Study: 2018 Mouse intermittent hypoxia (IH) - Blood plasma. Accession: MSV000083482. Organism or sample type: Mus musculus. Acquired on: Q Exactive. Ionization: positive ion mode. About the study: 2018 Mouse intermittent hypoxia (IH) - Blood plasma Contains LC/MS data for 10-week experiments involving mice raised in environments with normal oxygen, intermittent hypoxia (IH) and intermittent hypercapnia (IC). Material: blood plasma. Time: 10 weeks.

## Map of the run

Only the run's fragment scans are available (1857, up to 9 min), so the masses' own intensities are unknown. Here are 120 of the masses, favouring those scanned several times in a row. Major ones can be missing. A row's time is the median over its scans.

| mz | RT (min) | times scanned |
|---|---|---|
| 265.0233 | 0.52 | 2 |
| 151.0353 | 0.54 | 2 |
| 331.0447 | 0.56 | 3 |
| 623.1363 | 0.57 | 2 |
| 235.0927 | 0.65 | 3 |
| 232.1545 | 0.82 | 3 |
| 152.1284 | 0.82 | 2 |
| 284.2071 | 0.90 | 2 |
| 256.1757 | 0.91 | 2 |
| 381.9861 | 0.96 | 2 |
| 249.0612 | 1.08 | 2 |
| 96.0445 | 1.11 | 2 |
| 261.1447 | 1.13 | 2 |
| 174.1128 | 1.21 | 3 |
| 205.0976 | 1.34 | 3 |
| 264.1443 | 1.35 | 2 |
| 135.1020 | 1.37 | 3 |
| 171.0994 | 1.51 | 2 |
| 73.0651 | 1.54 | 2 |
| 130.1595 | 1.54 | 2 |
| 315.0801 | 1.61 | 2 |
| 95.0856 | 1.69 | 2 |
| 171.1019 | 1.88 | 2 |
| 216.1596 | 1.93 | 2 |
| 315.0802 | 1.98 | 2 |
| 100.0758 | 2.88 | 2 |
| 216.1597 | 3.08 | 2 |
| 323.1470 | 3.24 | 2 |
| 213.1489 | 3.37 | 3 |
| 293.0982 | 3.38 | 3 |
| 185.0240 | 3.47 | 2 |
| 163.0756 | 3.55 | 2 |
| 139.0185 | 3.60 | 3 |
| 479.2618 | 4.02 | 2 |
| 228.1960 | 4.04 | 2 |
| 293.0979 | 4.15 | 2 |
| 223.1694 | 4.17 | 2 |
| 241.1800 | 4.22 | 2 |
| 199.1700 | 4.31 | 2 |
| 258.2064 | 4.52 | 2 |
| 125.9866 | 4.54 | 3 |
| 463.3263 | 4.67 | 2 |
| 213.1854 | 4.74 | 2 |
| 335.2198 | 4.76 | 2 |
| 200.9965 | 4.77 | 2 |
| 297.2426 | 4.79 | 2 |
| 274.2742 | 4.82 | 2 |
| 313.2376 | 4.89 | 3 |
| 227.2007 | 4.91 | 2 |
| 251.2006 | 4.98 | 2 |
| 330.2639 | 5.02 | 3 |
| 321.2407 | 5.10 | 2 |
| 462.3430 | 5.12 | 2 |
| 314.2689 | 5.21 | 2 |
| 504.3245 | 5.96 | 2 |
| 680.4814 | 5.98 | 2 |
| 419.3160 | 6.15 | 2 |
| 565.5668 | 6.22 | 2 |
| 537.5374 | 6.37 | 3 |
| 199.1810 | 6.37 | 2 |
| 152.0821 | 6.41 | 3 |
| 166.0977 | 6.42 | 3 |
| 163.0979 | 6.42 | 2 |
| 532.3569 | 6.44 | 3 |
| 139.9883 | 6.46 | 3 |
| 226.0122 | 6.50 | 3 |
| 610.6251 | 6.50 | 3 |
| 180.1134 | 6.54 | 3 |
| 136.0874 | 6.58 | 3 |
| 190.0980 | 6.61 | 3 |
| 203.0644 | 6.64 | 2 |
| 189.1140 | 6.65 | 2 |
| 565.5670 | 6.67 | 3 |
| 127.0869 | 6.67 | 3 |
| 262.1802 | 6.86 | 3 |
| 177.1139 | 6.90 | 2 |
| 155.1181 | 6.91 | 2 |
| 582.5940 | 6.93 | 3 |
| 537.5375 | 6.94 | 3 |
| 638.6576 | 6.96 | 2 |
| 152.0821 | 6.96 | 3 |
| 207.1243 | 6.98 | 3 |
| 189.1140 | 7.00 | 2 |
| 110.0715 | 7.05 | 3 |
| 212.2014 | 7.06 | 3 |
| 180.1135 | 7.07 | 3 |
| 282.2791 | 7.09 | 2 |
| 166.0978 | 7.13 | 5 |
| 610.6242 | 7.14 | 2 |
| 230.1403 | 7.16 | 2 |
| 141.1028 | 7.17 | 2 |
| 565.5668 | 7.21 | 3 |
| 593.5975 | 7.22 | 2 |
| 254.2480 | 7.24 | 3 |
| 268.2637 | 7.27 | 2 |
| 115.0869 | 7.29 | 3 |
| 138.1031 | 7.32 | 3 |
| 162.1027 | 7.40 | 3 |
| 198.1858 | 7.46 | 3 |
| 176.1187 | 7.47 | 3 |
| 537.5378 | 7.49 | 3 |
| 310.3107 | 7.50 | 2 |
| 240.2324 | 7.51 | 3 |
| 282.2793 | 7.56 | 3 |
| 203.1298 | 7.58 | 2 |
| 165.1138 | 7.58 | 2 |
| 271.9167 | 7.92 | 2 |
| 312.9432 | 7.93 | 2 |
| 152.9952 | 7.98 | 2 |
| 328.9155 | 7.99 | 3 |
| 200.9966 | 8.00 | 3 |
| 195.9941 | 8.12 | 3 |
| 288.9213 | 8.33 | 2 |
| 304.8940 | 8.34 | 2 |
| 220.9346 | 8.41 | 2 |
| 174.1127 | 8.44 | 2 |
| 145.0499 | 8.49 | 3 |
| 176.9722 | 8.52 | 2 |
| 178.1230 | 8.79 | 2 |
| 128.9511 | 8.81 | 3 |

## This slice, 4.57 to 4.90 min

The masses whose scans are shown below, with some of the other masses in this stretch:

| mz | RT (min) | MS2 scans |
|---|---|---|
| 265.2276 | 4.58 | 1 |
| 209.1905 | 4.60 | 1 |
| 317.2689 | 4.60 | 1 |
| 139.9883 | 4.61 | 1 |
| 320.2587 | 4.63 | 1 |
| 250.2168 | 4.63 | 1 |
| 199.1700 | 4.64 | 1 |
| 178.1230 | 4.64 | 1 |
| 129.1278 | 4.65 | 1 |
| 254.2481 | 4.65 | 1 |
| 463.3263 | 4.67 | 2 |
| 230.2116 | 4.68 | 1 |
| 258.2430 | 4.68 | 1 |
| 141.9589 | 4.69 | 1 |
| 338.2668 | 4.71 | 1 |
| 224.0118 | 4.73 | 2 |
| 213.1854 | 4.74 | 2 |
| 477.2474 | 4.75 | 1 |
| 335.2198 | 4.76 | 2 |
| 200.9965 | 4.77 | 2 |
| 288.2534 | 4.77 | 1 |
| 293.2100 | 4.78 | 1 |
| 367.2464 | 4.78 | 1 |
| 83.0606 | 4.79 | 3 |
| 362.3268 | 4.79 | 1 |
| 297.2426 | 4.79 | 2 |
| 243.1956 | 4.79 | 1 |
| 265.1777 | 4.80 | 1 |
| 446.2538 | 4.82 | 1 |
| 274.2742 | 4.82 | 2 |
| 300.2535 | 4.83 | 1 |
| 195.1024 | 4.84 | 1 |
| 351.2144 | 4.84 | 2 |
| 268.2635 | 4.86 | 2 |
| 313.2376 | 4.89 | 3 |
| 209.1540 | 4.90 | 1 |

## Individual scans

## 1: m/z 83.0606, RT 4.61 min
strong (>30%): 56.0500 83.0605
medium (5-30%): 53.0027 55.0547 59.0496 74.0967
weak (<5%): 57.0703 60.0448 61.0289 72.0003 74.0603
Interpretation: C4H7N2+; most likely C4H6N2 as [M+H]+. No structure assigned.

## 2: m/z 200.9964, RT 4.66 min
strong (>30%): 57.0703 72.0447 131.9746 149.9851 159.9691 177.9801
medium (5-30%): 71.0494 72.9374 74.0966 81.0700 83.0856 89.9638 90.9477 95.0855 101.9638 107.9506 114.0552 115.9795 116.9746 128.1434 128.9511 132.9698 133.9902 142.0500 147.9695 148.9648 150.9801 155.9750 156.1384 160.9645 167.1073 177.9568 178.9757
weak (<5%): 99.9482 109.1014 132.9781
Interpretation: Reads as inorganic or metal-containing ion. (p = 0.80)

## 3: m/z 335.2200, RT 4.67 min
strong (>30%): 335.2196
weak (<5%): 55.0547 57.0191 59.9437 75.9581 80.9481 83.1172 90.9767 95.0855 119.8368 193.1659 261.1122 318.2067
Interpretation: Best ion formula, uncertain: C18H32NaO4+. Another ion of the same compound would help confirm this.

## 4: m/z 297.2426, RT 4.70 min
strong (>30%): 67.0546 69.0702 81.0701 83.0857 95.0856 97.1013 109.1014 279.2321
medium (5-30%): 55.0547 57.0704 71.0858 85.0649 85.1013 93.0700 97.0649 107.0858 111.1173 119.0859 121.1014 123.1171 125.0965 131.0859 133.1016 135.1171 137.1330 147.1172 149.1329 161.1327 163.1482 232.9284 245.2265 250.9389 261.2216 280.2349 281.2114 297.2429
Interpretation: Tentatively the lipid FA 18:1;O2 (C18H34O4, [M+H-H2O]+). (p = 0.54).
Fragment ions: m/z 297.2429 precursor; m/z 281.2114 C17H29O3+ (loss of CH4); m/z 279.2321 C18H31O2+ (loss of H2O); m/z 261.2216 C18H29O+ (loss of 2 H2O); m/z 163.1482 C12H19+; m/z 161.1327 C12H17+; m/z 149.1329 C11H17+; m/z 147.1172 C11H15+; m/z 137.1330 C10H17+; m/z 135.1171 C10H15+; m/z 133.1016 C10H13+; m/z 131.0859 C10H11+; m/z 125.0965 C8H13O+; m/z 123.1171 C9H15+; m/z 121.1014 C9H13+; m/z 119.0859 C9H11+; m/z 111.1173 C8H15+; m/z 109.1014 C8H13+; m/z 107.0858 C8H11+; m/z 97.1013 C7H13+; m/z 97.0649 C6H9O+; m/z 95.0856 C7H11+; m/z 93.0700 C7H9+; m/z 85.1013 C6H13+; m/z 85.0649 C5H9O+; m/z 83.0857 C6H11+; m/z 81.0701 C6H9+; m/z 71.0858 C5H11+; m/z 69.0702 C5H9+; m/z 67.0546 C5H7+; m/z 57.0704 C4H9+; m/z 55.0547 C4H7+

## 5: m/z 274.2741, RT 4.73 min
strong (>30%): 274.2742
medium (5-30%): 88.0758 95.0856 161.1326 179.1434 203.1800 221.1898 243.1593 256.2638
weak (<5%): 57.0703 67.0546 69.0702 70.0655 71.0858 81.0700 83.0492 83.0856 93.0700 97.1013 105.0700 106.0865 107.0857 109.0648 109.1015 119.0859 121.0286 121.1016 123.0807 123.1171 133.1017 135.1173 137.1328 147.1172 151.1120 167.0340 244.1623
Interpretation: Composition C16H36NO2+; not identified further.

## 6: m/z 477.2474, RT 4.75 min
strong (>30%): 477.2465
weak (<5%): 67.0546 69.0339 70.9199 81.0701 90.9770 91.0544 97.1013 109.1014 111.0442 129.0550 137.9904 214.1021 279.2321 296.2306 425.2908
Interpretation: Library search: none. Formula: undetermined. Low-mass fragments fit 129.0550 C6H9O3+, 111.0442 C6H7O2+, 109.1014 C8H13+, 97.1013 C7H13+, 91.0544 C7H7+, 81.0701 C6H9+, 69.0339 C4H5O+, 67.0546 C5H7+. Often a marker: 91.0544 (benzyl or tropylium); isomers are possible.

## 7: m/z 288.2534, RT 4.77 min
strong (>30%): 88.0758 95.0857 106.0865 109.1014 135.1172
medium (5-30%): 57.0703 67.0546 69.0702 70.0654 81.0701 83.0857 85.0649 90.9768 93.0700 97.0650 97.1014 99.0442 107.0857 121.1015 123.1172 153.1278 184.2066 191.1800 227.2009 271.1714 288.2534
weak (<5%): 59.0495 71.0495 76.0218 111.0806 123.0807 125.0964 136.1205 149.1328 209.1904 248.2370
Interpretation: Composition C16H34NO3+; not identified further. (p = 1.00).
Ranked candidates for C16H33NO3 [M+H]+: Lauryl diethanolamide, CCCCCCCCCCCC(=O)N(CCO)CCO (12%); N-(1,3-dihydroxy-2-methylpropan-2-yl)dodecanamide, CCCCCCCCCCCC(=O)NC(C)(CO)CO (3%); other (85%)
Fragment ions: m/z 288.2534 precursor; m/z 227.2009 C14H27O2+ (loss of C2H7NO); m/z 191.1800 C14H23+; m/z 184.2066 C12H26N+; m/z 153.1278 C10H17O+; m/z 135.1172 C10H15+; m/z 125.0964 C8H13O+; m/z 123.1172 C9H15+; m/z 123.0807 C8H11O+; m/z 121.1015 C9H13+; m/z 109.1014 C8H13+; m/z 107.0857 C8H11+; m/z 106.0865 C4H12NO2+; m/z 99.0442 C5H7O2+; m/z 97.1014 C7H13+; m/z 97.0650 C6H9O+; m/z 95.0857 C7H11+; m/z 93.0700 C7H9+; m/z 88.0758 C4H10NO+; m/z 85.0649 C5H9O+; m/z 83.0857 C6H11+; m/z 81.0701 C6H9+; m/z 71.0495 C4H7O+; m/z 70.0654 C4H8N+; m/z 69.0702 C5H9+; m/z 67.0546 C5H7+; m/z 59.0495 C3H7O+; m/z 57.0703 C4H9+

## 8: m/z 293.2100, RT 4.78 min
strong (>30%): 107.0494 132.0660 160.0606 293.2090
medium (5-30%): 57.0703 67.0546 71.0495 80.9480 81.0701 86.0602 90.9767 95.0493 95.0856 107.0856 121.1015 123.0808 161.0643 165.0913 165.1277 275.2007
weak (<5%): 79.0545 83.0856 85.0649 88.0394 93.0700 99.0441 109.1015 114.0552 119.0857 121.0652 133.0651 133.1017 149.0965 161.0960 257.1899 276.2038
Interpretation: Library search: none. Formula: undetermined. Losses from the precursor: H2O to 275.2007. Low-mass fragments fit 165.1277 C11H17O+, 123.0808 C8H11O+, 121.1015 C9H13+, 107.0856 C8H11+, 107.0494 C7H7O+, 95.0856 C7H11+, 95.0493 C6H7O+, 86.0602 C4H8NO+, 81.0701 C6H9+, 71.0495 C4H7O+, 67.0546 C5H7+, 57.0703 C4H9+.

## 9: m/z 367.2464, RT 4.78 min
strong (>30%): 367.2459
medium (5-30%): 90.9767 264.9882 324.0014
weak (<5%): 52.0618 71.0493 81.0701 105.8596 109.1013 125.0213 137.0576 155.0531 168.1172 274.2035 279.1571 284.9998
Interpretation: Best ion formula, uncertain: C19H36NaO5+. A better scan would help confirm this.

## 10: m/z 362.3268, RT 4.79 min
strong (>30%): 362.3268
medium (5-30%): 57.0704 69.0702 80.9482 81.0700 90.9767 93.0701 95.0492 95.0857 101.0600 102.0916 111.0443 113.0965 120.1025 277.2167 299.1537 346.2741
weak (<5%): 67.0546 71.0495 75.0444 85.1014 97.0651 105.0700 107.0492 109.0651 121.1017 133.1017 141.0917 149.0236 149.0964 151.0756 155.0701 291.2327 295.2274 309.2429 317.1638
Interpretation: Best ion formula, uncertain: C20H44NO4+. (p = 0.59).
Fragment ions: m/z 362.3268 precursor; m/z 149.0964 C10H13O+; m/z 141.0917 C8H13O2+; m/z 133.1017 C10H13+; m/z 121.1017 C9H13+; m/z 120.1025 C5H14NO2+; m/z 113.0965 C7H13O+; m/z 111.0443 C6H7O2+; m/z 109.0651 C7H9O+; m/z 107.0492 C7H7O+; m/z 105.0700 C8H9+; m/z 102.0916 C5H12NO+; m/z 101.0600 C5H9O2+; m/z 97.0651 C6H9O+; m/z 95.0857 C7H11+; m/z 95.0492 C6H7O+; m/z 93.0701 C7H9+; m/z 85.1014 C6H13+; m/z 81.0700 C6H9+; m/z 75.0444 C3H7O2+; m/z 71.0495 C4H7O+; m/z 69.0702 C5H9+; m/z 67.0546 C5H7+; m/z 57.0704 C4H9+

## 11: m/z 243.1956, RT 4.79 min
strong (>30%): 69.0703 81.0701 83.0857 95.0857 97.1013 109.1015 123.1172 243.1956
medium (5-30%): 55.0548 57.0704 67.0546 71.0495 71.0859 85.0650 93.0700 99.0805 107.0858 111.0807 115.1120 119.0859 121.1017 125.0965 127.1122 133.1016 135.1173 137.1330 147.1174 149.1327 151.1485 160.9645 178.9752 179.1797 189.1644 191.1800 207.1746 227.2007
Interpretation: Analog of FA 18:2;O; mass difference -54.0470, -C4H6. So [M+H]+ of C14H26O3. Treat the relationship as a lead only.
Fragment ions: m/z 243.1956 precursor; m/z 207.1746 C14H23O+ (loss of 2 H2O); m/z 189.1644 C14H21+ (loss of 3 H2O); m/z 149.1327 C11H17+; m/z 147.1174 C11H15+; m/z 137.1330 C10H17+; m/z 133.1016 C10H13+; m/z 125.0965 C8H13O+; m/z 123.1172 C9H15+; m/z 121.1017 C9H13+; m/z 119.0859 C9H11+; m/z 111.0807 C7H11O+; m/z 109.1015 C8H13+; m/z 107.0858 C8H11+; m/z 99.0805 C6H11O+; m/z 97.1013 C7H13+; m/z 95.0857 C7H11+; m/z 93.0700 C7H9+; m/z 85.0650 C5H9O+; m/z 83.0857 C6H11+; m/z 81.0701 C6H9+; m/z 71.0859 C5H11+; m/z 71.0495 C4H7O+; m/z 69.0703 C5H9+; m/z 67.0546 C5H7+; m/z 57.0704 C4H9+; m/z 55.0548 C4H7+

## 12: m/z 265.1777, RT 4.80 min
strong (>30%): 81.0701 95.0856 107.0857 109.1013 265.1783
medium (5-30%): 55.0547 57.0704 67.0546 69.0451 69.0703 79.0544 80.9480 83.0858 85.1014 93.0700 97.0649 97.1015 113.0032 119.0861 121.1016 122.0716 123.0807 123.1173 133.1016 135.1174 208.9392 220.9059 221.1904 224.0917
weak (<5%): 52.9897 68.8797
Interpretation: Elutes with scan 11, and together they fit one molecule, C14H26O3, as [M+H]+ there and [M+Na]+ here. So this ion is probably C14H26NaO3+.
Fragment ions: m/z 265.1783 precursor; m/z 135.1174 C10H15+; m/z 133.1016 C10H13+; m/z 123.1173 C9H15+; m/z 123.0807 C8H11O+; m/z 121.1016 C9H13+; m/z 119.0861 C9H11+; m/z 109.1013 C8H13+; m/z 107.0857 C8H11+; m/z 97.1015 C7H13+; m/z 97.0649 C6H9O+; m/z 95.0856 C7H11+; m/z 93.0700 C7H9+; m/z 85.1014 C6H13+; m/z 83.0858 C6H11+; m/z 81.0701 C6H9+; m/z 79.0544 C6H7+; m/z 69.0703 C5H9+; m/z 67.0546 C5H7+; m/z 57.0704 C4H9+; m/z 55.0547 C4H7+

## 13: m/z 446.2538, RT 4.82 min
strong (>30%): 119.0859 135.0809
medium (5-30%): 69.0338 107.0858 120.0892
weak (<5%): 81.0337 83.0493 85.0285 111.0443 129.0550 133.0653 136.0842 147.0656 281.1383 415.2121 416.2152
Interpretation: C25H36NO6+; most likely C25H32O6 as [M+NH4]+. No structure assigned. (p = 0.90).
Ranked candidates for C25H32O6 [M+NH4]+: Cc1ccc(C2OC(C(O)CO)C3OC(c4ccc(C)c(C)c4)OC(C)C3O2)cc1C (13%); Cc1ccc(C2OC3COC(c4ccc(C(C)C)cc4)OC3C(C(O)CO)O2)cc1C (9%); Cc1ccc(C2OCC3OC(c4ccc(C(C)C)cc4)OC(C(O)CO)C3O2)cc1C (5%); other (73%)
Fragment ions: m/z 135.0809 C9H11O+; m/z 119.0859 C9H11+; m/z 107.0858 C8H11+; m/z 69.0338 C4H5O+

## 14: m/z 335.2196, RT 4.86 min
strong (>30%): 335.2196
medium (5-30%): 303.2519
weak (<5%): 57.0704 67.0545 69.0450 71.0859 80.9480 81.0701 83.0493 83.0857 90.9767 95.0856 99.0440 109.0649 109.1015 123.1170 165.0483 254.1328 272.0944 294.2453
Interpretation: Best ion formula, uncertain: C18H32NaO4+. A better scan would help confirm this.

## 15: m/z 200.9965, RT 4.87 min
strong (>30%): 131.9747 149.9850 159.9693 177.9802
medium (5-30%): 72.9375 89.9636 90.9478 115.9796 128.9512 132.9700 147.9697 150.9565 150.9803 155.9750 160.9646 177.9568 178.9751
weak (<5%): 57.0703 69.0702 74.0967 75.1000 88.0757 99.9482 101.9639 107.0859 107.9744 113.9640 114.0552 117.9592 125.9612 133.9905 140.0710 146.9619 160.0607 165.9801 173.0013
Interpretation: Reads as inorganic or metal-containing ion. (p = 0.80)

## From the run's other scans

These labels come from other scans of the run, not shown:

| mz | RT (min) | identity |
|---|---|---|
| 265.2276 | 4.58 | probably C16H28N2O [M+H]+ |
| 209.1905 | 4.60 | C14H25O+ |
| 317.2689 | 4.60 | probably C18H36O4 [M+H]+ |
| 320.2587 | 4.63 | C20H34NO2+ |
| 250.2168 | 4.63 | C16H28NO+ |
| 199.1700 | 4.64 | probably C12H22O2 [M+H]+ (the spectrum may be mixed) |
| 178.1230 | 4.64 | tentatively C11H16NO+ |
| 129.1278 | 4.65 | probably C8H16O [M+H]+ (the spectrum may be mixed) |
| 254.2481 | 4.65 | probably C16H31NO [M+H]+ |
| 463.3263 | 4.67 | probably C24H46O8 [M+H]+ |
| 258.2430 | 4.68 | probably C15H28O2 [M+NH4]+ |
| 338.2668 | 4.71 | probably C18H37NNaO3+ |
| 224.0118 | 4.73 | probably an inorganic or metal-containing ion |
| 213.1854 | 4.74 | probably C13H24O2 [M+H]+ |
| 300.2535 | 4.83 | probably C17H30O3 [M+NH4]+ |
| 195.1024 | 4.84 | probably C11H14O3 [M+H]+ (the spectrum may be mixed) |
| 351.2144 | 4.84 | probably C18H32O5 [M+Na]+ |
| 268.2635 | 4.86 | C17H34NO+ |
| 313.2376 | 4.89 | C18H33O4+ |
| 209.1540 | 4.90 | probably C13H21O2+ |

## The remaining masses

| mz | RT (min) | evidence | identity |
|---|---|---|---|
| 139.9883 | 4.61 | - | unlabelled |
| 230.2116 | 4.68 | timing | probably [M+NH4]+ of the molecule that gives 213.1854 (C13H24O2) |
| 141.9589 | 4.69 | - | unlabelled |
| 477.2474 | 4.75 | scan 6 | unlabelled |
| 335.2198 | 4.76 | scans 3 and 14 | tentatively C18H32NaO4+ |
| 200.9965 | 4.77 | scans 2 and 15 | probably an inorganic or metal-containing ion |
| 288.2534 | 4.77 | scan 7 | C16H34NO3+ |
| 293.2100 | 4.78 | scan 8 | unlabelled |
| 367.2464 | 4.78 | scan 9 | tentatively C19H36NaO5+ |
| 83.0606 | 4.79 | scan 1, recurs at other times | probably C4H6N2 [M+H]+ (perhaps background, or a peak's tail) |
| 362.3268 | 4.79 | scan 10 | tentatively C20H44NO4+ |
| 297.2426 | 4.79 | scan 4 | tentatively FA 18:1;O2, C18H34O4 [M+H-H2O]+ |
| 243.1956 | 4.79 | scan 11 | probably C14H26O3 [M+H]+ |
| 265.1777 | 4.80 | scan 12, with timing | probably [M+Na]+ of the molecule that gives 243.1956 (C14H26O3) |
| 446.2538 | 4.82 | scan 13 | probably C25H32O6 [M+NH4]+ |
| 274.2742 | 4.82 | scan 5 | probably C16H36NO2+ |

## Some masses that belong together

- At 4.74 min, 2 masses probably come from one molecule, C13H24O2: 213.1854 [M+H]+ and 230.2116 [M+NH4]+.
- At 4.79 min, 2 masses probably come from one molecule, C14H26O3: 243.1956 [M+H]+ and 265.1777 [M+Na]+.